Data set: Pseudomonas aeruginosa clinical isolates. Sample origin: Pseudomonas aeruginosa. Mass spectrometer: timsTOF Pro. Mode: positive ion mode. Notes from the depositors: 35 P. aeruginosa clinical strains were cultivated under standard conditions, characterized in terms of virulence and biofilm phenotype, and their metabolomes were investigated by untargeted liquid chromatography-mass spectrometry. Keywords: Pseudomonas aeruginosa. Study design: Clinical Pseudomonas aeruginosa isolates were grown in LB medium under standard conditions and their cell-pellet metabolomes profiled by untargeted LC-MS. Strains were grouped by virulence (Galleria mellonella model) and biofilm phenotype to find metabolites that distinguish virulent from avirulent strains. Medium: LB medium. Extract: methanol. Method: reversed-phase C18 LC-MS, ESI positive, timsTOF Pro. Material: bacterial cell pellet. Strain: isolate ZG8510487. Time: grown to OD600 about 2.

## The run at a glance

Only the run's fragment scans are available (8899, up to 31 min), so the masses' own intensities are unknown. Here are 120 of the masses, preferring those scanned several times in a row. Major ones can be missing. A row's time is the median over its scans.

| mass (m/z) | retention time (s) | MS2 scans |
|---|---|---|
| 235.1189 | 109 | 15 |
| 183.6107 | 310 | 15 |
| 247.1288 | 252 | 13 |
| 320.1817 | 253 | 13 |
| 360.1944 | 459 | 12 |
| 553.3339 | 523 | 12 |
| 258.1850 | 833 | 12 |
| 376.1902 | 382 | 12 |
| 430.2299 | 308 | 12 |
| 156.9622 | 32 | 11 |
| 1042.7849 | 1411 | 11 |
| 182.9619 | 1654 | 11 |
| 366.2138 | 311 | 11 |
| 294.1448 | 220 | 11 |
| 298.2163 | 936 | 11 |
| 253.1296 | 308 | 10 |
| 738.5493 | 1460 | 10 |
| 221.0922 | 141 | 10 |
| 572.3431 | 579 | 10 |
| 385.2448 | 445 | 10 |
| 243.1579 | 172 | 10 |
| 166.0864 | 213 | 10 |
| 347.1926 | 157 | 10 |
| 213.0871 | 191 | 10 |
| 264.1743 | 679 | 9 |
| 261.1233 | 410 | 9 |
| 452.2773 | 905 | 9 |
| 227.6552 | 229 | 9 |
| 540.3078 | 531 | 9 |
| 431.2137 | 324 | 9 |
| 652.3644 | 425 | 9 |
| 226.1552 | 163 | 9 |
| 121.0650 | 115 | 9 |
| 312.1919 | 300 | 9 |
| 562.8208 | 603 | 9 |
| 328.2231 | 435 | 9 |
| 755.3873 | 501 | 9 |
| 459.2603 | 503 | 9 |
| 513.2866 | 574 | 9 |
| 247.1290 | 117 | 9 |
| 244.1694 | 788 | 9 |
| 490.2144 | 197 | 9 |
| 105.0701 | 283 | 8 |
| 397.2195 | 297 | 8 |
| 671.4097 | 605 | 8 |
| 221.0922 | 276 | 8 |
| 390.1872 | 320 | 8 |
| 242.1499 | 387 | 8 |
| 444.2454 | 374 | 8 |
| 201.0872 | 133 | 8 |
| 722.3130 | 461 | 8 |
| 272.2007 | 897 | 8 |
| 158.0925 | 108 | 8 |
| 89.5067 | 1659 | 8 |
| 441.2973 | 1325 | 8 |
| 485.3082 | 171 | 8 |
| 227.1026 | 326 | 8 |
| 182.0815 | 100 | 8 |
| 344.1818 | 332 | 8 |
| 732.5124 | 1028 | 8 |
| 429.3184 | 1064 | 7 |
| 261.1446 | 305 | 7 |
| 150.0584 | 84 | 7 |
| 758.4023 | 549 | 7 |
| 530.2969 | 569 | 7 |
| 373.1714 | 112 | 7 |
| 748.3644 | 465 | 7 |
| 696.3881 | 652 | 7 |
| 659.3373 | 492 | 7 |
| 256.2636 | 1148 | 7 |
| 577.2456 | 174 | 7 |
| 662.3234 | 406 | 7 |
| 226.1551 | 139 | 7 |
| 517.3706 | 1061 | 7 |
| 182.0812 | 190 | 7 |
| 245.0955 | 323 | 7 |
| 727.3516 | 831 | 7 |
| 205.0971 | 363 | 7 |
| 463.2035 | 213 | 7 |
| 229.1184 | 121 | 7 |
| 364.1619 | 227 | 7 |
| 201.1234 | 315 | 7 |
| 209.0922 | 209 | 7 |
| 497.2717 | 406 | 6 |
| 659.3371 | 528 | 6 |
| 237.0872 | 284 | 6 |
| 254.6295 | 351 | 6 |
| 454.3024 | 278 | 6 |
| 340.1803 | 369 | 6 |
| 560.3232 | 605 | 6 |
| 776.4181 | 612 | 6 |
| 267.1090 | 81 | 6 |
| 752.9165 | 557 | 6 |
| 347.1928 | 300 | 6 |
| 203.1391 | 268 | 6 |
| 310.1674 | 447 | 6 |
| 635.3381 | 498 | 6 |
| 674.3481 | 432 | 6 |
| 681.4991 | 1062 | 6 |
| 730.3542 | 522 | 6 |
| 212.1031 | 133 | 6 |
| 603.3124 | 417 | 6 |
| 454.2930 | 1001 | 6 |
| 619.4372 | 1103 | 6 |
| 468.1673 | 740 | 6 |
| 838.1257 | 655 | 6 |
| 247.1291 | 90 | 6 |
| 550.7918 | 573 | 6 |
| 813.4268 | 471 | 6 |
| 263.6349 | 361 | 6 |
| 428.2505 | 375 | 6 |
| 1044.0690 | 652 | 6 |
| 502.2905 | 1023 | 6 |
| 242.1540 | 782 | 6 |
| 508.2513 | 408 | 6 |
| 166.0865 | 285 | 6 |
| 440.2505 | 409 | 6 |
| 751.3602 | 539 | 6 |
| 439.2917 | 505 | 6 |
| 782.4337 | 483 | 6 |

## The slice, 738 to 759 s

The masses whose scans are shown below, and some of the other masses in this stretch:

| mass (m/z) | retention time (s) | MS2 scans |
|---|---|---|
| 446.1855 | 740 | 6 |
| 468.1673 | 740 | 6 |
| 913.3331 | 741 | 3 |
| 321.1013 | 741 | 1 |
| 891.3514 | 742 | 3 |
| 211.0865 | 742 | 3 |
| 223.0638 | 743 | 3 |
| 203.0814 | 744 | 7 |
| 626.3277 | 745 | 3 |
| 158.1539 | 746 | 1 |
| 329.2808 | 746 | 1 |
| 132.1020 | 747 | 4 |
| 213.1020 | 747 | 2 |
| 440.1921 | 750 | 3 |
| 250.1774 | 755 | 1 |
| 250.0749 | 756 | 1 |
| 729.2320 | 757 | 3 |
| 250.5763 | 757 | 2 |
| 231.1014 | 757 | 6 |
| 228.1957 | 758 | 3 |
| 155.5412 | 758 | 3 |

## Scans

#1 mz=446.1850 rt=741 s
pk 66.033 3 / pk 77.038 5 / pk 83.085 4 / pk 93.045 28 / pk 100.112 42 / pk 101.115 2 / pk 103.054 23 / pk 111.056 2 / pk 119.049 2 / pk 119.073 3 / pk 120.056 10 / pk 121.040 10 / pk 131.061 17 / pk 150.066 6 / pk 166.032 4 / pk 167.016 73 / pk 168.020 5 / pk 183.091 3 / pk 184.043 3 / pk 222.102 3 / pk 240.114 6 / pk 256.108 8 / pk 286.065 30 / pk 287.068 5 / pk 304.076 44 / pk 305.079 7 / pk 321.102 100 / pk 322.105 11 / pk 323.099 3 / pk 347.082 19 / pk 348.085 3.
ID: Ion C21H28N5O4S+, likely [M+H]+ of C21H27N5O4S; structure open. Class: Benzene and substituted derivatives.
Annotated peaks: 347.082 = C15H15N4O4S+ loss of C6H13N; 321.102 = C14H17N4O3S+ loss of C7H11NO; 304.076 = C14H14N3O3S+ loss of C7H14N2O; 286.065 = C14H12N3O2S+ loss of C7H16N2O2; 240.114 = C14H14N3O+; 167.016 = C8H7O2S+; 150.066 = C7H8N3O+; 131.061 = C8H7N2+; 121.040 = C6H5N2O+; 120.056 = C6H6N3+; 103.054 = C8H7+; 100.112 = C6H14N+; 93.045 = C5H5N2+; 83.085 = C6H11+; 77.038 = C6H5+

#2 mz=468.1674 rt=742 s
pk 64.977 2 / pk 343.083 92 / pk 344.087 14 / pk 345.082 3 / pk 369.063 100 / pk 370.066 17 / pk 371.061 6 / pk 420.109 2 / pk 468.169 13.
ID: Elutes with scan 1, and the two masses fit one molecule, C21H27N5O4S, as [M+H]+ there and [M+Na]+ here. The ion is then C21H27N5NaO4S+.
Annotated peaks: 468.169 = precursor; 369.063 = C15H14N4NaO4S+ loss of C6H13N; 343.083 = C14H16N4NaO3S+ loss of C7H11NO

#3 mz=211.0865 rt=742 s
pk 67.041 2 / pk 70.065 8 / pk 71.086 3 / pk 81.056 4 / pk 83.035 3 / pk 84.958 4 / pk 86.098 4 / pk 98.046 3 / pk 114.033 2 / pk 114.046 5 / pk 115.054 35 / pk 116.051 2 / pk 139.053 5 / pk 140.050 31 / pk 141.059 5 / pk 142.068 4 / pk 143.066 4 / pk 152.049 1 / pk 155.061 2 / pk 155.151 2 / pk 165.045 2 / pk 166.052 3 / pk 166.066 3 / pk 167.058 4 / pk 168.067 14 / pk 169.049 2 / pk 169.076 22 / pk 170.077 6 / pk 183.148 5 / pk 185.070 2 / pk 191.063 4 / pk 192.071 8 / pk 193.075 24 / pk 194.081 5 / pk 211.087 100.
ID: Ion formula C13H11N2O+; adduct and structure open. This scan alone may not settle the call.

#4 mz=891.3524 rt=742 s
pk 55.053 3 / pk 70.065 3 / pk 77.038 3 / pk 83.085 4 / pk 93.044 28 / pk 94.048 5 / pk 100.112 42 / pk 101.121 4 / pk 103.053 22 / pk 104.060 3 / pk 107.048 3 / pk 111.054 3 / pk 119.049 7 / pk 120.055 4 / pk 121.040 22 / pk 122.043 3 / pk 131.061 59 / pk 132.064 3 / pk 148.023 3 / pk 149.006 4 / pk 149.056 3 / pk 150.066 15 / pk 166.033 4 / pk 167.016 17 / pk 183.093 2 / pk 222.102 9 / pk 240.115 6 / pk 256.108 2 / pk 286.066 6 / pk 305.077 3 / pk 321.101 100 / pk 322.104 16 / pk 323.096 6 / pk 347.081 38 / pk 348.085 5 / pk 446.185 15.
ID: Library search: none. No confident formula. Small ions: 131.061 C8H7N2+, 100.112 C6H14N+, 93.044 C5H5N2+.

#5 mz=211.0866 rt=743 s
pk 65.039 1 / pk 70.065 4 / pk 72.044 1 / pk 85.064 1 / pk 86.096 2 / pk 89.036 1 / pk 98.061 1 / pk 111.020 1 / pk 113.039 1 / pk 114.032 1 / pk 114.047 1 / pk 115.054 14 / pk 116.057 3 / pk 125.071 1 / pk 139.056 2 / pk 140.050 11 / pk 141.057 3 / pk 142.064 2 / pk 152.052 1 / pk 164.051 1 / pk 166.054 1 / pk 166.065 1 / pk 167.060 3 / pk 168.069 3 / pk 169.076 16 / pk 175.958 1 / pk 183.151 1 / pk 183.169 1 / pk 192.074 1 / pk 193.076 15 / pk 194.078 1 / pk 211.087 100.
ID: Tentatively 1-acetyl beta carboline, CC(=O)c1nccc2c1[nH]c1ccccc12 or a related isomer (C13H10N2O, [M+H]+).
Annotated peaks: 211.087 = precursor; 193.076 = C13H9N2+ loss of H2O; 169.076 = C11H9N2+ loss of C2H2O; 168.069 = C11H8N2+•; 167.060 = C11H7N2+ loss of C2H4O; 166.065 = C12H8N+ loss of CH3NO; 141.057 = C10H7N+•; 140.050 = C10H6N+ loss of C3H5NO; 115.054 = C9H7+ loss of C4H4N2O; 72.044 = C3H6NO+ loss of C10H5N; 65.039 = C5H5+ loss of C8H6N2O
Chance of each structure for C13H10N2O [M+H]+: 1-acetyl beta carboline, CC(=O)c1nccc2c1[nH]c1ccccc12 47%; 1-(1H-perimidin-2-yl)ethanone, CC(=O)C1=Nc2cccc3cccc(c23)N1 6%; 1-(9H-pyrido[3,4-b]indol-4-yl)ethanone, CC(=O)c1cncc2[nH]c3ccccc3c12 3%; something else 44%

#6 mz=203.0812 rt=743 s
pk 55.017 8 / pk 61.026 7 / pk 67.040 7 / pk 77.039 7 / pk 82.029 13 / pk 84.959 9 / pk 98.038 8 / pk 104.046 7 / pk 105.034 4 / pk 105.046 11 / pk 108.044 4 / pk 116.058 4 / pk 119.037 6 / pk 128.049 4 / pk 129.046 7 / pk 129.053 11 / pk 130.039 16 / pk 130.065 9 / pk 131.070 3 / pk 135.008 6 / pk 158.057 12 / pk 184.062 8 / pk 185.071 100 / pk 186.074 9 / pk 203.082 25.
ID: Tentatively Vasicinone, O=c1c2ccccc2nc2n1CCC2O (C11H10N2O2, [M+H]+). This scan alone may not settle the call.
Annotated peaks: 203.082 = precursor; 185.071 = C11H9N2O+ loss of H2O; 130.065 = C9H8N+ loss of C2H3NO2; 129.046 = C8H5N2+ loss of C3H6O2; 128.049 = C9H6N+ loss of C2H5NO2; 108.044 = C6H6NO+ loss of C5H5NO; 105.034 = C7H5O+ loss of C4H6N2O; 82.029 = C4H4NO+ loss of C7H7NO; 77.039 = C6H5+ loss of C5H6N2O2; 55.017 = C3H3O+ loss of C8H8N2O
Chance of each structure for C11H10N2O2 [M+H]+: Vasicinone, O=c1c2ccccc2nc2n1CCC2O 54%; something else 46%

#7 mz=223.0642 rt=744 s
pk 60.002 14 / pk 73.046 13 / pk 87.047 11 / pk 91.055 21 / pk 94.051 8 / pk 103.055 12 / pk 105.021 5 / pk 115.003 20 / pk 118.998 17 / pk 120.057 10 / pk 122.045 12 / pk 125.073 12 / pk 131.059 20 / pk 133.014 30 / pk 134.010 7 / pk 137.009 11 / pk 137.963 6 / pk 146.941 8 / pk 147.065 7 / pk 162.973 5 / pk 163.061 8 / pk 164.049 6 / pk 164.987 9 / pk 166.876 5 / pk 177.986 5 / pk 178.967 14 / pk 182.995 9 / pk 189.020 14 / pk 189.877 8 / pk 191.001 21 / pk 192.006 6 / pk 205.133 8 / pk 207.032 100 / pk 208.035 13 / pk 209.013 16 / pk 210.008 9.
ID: Best ion formula, uncertain: C9H19S3+.

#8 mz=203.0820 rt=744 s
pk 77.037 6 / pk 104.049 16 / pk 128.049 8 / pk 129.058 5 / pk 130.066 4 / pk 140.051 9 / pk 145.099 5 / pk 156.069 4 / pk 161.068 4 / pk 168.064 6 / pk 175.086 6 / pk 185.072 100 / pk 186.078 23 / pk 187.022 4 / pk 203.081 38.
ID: Tentatively Vasicinone, O=c1c2ccccc2nc2n1CCC2O (C11H10N2O2, [M+H]+). Class: Diazanaphthalenes.
Annotated peaks: 203.081 = precursor; 185.072 = C11H9N2O+ loss of H2O; 175.086 = C10H11N2O+ loss of CO; 130.066 = C9H8N+ loss of C2H3NO2; 128.049 = C9H6N+ loss of C2H5NO2; 104.049 = C7H6N+ loss of C4H5NO2
Chance of each structure for C11H10N2O2 [M+H]+: Vasicinone, O=c1c2ccccc2nc2n1CCC2O 64%; something else 36%

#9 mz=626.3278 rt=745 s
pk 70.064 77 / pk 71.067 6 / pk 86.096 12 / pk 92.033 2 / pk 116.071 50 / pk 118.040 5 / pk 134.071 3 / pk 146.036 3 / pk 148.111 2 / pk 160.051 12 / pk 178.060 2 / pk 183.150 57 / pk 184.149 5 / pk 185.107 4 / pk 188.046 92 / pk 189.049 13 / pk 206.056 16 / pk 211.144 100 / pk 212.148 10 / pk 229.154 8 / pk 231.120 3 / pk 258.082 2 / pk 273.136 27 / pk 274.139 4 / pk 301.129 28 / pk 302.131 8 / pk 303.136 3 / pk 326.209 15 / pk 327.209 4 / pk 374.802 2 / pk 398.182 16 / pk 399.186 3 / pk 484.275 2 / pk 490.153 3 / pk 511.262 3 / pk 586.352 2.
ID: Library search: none. No confident formula. Small ions: 118.040 C6H4N3+, 116.071 C5H10NO2+.

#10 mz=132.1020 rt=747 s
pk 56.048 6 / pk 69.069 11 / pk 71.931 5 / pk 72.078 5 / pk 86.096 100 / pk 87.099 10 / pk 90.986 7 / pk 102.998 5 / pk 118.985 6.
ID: [M+H]+ of C6H13NO2; probably Isoleucine, CCC(C)C(N)C(=O)O or a near isomer. Class: Carboxylic acids and derivatives. This scan alone may not settle the call.
Annotated peaks: 86.096 = C5H12N+ loss of CH2O2; 69.069 = C5H9+ loss of CH5NO2

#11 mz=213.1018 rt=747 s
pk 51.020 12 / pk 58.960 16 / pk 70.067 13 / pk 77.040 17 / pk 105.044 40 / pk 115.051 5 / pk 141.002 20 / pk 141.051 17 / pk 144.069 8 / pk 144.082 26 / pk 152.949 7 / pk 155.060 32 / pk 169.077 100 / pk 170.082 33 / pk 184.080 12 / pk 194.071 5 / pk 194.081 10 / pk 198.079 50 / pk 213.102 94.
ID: Tentatively Harmine, COc1ccc2c(c1)[nH]c1c(C)nccc12 (C13H12N2O, [M+H]+).
Annotated peaks: 213.102 = precursor; 198.079 = C12H10N2O+•; 169.077 = C11H9N2+ loss of C2H4O; 155.060 = C10H7N2+ loss of C3H6O; 105.044 = C6H5N2+ loss of C7H8O; 77.040 = C6H5+ loss of C7H8N2O
Chance of each structure for C13H12N2O [M+H]+: Harmine, COc1ccc2c(c1)[nH]c1c(C)nccc12 66%; 6-Methoxyharman, COc1ccc2[nH]c3c(C)nccc3c2c1 9%; 4-Methoxy-1-methyl-9h-pyrido[3,4-b]indole, COc1cnc(C)c2[nH]c3ccccc3c12 3%; 7-methoxy-4-methyl-9H-pyrido[3,4-b]indole, COc1ccc2c(c1)[nH]c1cncc(C)c12 3%; something else 19%

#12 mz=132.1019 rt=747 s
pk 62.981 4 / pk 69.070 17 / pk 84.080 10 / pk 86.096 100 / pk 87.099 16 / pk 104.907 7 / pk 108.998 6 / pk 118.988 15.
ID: Tentatively Leucine, CC(C)CC(N)C(=O)O or a related isomer (C6H13NO2, [M+H]+). Class: Carboxylic acids and derivatives. This scan alone may not settle the call.
Annotated peaks: 86.096 = C5H12N+ loss of CH2O2; 69.070 = C5H9+ loss of CH5NO2

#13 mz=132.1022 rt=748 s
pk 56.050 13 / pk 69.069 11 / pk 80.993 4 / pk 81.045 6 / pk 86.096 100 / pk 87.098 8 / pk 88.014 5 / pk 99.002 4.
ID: Tentatively Leucine, CC(C)CC(N)C(=O)O or a related isomer (C6H13NO2, [M+H]+). Class: Carboxylic acids and derivatives. This scan alone may not settle the call.
Annotated peaks: 86.096 = C5H12N+ loss of CH2O2; 56.050 = C3H6N+ loss of C3H8O2

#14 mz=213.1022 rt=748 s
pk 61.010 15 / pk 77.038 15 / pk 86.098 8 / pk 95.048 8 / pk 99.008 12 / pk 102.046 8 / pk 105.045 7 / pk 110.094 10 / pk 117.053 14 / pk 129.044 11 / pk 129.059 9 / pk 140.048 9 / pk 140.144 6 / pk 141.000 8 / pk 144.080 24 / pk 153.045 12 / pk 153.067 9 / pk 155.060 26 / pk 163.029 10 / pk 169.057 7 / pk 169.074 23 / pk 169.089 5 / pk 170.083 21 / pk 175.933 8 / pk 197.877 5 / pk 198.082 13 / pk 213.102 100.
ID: Ion C13H13N2O+, likely [M+H]+ of C13H12N2O; structure open.

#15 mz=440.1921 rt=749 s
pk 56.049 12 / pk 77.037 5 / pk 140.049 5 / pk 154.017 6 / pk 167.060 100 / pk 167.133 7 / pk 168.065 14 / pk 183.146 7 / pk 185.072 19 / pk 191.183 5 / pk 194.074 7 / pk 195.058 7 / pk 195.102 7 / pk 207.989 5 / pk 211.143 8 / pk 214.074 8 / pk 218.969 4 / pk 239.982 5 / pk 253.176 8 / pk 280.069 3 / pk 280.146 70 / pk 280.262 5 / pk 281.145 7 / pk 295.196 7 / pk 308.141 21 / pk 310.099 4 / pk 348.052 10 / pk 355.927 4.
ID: Best ion formula, uncertain: C22H26N5O5+. This scan alone may not settle the call.
Annotated peaks: 195.102 = C11H15O3+; 167.060 = C11H7N2+; 140.049 = C10H6N+

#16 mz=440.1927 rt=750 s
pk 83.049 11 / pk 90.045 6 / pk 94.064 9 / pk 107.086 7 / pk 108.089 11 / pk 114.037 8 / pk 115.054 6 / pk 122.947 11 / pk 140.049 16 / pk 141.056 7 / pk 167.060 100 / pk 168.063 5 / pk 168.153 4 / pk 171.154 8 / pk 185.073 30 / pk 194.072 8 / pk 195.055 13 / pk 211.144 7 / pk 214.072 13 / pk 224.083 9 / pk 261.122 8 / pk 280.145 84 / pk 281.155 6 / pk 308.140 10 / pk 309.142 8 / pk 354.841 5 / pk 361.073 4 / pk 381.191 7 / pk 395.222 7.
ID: Best ion formula, uncertain: C22H26N5O5+. This scan alone may not settle the call.
Annotated peaks: 381.191 = C21H25N4O3+ loss of CHNO2; 308.140 = C18H18N3O2+ loss of C4H8N2O3; 281.155 = C19H21O2+ loss of C3H5N5O3; 280.145 = C17H18N3O+ loss of C5H8N2O4; 211.144 = C11H19N2O2+; 195.055 = C12H7N2O+; 194.072 = C12H8N3+; 167.060 = C11H7N2+; 140.049 = C10H6N+; 115.054 = C9H7+; 107.086 = C8H11+; 83.049 = C5H7O+

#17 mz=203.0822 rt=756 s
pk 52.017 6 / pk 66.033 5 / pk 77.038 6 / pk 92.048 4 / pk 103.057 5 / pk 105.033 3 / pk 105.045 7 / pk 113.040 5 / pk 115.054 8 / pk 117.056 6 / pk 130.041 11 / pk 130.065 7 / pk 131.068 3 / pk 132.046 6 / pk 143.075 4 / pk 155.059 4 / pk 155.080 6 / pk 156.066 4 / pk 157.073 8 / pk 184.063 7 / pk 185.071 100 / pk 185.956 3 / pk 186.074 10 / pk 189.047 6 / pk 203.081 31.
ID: Tentatively Vasicinone, O=c1c2ccccc2nc2n1CCC2O (C11H10N2O2, [M+H]+). This scan alone may not settle the call.
Annotated peaks: 203.081 = precursor; 185.071 = C11H9N2O+ loss of H2O; 130.065 = C9H8N+ loss of C2H3NO2; 130.041 = C9H6O+•; 115.054 = C9H7+ loss of C2H4N2O2; 105.045 = C6H5N2+ loss of C5H6O2; 77.038 = C6H5+ loss of C5H6N2O2; 66.033 = C4H4N+ loss of C7H7NO2
Chance of each structure for C11H10N2O2 [M+H]+: Vasicinone, O=c1c2ccccc2nc2n1CCC2O 54%; something else 46%

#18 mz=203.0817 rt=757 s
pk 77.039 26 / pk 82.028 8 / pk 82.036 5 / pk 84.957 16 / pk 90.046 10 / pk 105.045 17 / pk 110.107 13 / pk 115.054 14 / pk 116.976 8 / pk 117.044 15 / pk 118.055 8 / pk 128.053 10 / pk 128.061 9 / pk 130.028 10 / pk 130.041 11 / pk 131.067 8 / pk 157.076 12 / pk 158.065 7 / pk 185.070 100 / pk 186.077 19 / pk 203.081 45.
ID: Ion formula C11H11N2O2+; adduct and structure open.

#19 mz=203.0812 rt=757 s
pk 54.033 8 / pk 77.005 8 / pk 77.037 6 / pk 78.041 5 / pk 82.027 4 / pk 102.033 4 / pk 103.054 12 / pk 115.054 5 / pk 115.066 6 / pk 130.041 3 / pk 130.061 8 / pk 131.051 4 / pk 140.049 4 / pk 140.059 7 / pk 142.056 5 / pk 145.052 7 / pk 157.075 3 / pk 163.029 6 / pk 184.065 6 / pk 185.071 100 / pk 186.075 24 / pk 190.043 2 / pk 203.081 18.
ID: [M+H]+ of C11H10N2O2, probably Vasicinone, O=c1c2ccccc2nc2n1CCC2O. Class: Diazanaphthalenes. This scan alone may not settle the call.
Annotated peaks: 203.081 = precursor; 185.071 = C11H9N2O+ loss of H2O; 115.054 = C9H7+ loss of C2H4N2O2; 103.054 = C8H7+ loss of C3H4N2O2; 102.033 = C7H4N+ loss of C4H7NO2
Chance of each structure for C11H10N2O2 [M+H]+: Vasicinone, O=c1c2ccccc2nc2n1CCC2O 83%; something else 17%

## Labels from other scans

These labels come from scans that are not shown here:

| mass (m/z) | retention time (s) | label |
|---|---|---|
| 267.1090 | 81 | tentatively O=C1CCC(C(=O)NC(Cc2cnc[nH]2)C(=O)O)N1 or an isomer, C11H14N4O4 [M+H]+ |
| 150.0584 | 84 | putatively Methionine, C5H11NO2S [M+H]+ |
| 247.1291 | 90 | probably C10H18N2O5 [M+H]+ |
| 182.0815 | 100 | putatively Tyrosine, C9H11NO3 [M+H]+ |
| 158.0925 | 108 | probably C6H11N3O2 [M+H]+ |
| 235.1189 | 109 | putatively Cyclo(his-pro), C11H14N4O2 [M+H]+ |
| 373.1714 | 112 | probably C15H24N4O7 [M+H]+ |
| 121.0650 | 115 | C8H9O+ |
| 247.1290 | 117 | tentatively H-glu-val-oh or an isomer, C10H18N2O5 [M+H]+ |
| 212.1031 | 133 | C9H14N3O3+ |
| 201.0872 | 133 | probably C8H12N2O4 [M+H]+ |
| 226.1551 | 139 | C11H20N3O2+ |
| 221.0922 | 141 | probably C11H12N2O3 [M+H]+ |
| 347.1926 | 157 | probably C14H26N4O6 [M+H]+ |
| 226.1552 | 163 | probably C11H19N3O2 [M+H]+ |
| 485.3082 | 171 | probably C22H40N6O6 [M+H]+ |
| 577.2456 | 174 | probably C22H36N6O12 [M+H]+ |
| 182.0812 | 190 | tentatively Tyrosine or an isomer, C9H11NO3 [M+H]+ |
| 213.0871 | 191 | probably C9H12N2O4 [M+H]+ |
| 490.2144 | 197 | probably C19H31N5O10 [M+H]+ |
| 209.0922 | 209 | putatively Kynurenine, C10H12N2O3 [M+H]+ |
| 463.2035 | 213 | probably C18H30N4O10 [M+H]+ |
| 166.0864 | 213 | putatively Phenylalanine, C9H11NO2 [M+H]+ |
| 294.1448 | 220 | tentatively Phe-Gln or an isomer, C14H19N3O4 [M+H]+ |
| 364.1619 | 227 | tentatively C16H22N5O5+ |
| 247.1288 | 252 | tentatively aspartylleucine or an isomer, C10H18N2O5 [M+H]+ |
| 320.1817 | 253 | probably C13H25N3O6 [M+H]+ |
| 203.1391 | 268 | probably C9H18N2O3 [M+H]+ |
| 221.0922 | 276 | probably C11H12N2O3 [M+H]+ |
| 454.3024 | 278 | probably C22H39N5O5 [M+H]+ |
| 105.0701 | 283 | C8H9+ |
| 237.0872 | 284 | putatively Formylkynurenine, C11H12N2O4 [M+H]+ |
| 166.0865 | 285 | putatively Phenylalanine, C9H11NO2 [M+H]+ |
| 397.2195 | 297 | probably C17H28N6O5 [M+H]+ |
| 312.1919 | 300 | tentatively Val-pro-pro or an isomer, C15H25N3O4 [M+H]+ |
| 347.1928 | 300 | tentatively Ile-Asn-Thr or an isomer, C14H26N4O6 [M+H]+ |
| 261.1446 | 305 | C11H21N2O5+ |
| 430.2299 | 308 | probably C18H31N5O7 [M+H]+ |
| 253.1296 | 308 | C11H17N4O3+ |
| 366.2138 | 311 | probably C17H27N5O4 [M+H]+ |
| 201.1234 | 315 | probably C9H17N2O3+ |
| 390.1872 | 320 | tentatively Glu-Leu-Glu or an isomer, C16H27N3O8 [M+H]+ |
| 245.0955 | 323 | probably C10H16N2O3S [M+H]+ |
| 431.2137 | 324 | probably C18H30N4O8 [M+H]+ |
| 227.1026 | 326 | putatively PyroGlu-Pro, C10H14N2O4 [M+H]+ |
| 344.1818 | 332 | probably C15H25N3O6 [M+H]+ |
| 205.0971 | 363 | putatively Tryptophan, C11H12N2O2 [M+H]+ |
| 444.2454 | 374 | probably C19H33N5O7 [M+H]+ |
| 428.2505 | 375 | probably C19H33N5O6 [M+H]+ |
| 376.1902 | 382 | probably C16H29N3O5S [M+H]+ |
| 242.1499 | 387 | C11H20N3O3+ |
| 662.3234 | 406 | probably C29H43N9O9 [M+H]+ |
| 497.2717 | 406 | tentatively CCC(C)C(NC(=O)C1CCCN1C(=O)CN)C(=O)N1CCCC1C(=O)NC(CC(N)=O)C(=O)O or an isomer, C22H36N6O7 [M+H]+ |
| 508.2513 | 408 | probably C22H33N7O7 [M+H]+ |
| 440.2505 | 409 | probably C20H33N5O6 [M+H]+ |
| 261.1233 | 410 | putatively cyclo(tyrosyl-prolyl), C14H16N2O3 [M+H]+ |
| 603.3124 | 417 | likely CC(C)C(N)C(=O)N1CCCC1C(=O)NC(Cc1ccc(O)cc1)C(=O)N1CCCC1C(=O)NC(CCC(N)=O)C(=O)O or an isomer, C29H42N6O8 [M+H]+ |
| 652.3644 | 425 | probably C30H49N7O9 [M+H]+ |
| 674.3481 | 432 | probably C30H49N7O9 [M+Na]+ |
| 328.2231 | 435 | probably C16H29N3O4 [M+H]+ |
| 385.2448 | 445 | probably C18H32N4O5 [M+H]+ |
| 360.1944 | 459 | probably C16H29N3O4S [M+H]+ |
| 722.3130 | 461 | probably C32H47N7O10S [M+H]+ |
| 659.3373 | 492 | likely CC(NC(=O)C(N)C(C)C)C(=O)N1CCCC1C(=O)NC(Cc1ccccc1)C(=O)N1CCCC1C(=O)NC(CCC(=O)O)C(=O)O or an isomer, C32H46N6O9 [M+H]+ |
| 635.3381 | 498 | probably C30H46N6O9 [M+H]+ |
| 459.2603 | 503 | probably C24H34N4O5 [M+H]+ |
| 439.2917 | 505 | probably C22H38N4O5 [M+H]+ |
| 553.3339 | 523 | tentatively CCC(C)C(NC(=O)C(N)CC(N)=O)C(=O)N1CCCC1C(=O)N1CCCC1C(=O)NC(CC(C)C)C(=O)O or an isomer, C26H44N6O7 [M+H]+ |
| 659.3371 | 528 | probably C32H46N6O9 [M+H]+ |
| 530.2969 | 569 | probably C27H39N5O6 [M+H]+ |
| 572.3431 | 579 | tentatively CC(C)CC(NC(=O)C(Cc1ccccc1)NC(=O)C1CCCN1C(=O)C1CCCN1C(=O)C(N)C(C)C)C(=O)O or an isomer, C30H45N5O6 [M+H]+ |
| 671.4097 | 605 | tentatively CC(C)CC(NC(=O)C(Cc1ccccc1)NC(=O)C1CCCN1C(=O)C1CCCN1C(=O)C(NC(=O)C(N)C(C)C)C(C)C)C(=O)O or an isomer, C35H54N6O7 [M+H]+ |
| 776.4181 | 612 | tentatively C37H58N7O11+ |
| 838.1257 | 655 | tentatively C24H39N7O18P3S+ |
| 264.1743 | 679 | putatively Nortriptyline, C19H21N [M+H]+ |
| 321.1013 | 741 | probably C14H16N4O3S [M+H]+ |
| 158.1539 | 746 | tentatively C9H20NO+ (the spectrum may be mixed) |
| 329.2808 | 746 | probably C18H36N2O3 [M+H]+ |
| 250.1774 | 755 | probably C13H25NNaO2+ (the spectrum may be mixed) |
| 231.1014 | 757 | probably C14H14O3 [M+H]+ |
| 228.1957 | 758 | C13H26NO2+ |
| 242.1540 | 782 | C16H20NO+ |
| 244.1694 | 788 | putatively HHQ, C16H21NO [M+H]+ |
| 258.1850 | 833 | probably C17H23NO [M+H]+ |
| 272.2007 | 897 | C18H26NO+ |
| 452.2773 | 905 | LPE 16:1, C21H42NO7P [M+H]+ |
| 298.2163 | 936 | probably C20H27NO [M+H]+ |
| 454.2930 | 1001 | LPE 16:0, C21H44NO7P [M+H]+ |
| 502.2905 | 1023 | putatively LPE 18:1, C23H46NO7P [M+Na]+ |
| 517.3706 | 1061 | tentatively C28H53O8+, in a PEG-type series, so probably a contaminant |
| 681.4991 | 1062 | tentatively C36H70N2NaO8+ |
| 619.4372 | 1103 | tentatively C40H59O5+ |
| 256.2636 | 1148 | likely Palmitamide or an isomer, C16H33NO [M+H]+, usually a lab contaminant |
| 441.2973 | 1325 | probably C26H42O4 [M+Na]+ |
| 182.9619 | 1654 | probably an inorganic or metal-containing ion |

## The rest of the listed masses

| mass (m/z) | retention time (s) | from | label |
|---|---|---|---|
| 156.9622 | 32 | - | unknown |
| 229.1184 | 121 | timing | probably [M+H-H2O]+ of the molecule that gives 247.1290 (tentatively H-glu-val-oh or an isomer) |
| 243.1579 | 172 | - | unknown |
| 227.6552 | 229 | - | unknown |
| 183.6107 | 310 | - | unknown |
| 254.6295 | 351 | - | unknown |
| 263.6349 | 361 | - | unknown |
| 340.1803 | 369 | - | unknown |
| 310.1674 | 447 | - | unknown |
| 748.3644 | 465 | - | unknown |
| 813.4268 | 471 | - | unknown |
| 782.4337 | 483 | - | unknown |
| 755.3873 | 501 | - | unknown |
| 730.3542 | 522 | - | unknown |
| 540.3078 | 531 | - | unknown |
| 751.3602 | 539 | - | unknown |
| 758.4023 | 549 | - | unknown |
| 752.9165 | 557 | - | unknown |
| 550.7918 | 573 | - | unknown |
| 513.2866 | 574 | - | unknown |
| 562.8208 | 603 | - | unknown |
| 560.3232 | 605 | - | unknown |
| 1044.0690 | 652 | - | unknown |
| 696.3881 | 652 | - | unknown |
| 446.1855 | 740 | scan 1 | probably C21H27N5O4S [M+H]+ |
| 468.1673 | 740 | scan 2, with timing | probably [M+Na]+ of the molecule that gives 446.1855 (C21H27N5O4S) |
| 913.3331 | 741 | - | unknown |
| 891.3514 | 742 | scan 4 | unknown |
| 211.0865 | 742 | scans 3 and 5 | tentatively 1-acetyl beta carboline or an isomer, C13H10N2O [M+H]+ |
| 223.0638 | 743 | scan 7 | tentatively C9H19S3+ |
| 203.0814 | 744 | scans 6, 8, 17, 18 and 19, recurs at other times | likely Vasicinone, C11H10N2O2 [M+H]+ (perhaps background, or a peak's tail) |
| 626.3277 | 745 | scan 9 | unknown |
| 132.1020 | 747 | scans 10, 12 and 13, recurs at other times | likely Isoleucine or an isomer, C6H13NO2 [M+H]+ (perhaps background, or a peak's tail) |
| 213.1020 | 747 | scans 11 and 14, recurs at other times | tentatively Harmine, C13H12N2O [M+H]+ (perhaps background, or a peak's tail) |
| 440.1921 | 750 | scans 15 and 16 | tentatively C22H26N5O5+ |
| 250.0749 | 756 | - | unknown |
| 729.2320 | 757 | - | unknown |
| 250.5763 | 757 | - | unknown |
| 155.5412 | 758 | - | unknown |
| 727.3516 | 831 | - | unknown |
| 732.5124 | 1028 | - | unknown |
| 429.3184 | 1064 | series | probably an ethoxylated polymer, one of a series with steps of C2H4O |
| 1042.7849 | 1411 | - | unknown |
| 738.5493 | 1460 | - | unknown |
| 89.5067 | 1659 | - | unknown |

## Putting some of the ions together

- At 117 s, 2 masses probably come from one molecule, tentatively H-glu-val-oh or an isomer (C10H18N2O5): 247.1290 [M+H]+ and 229.1184 [M+H-H2O]+.
- At 740 s, 2 masses probably come from one molecule, C21H27N5O4S: 446.1855 [M+H]+ and 468.1673 [M+Na]+.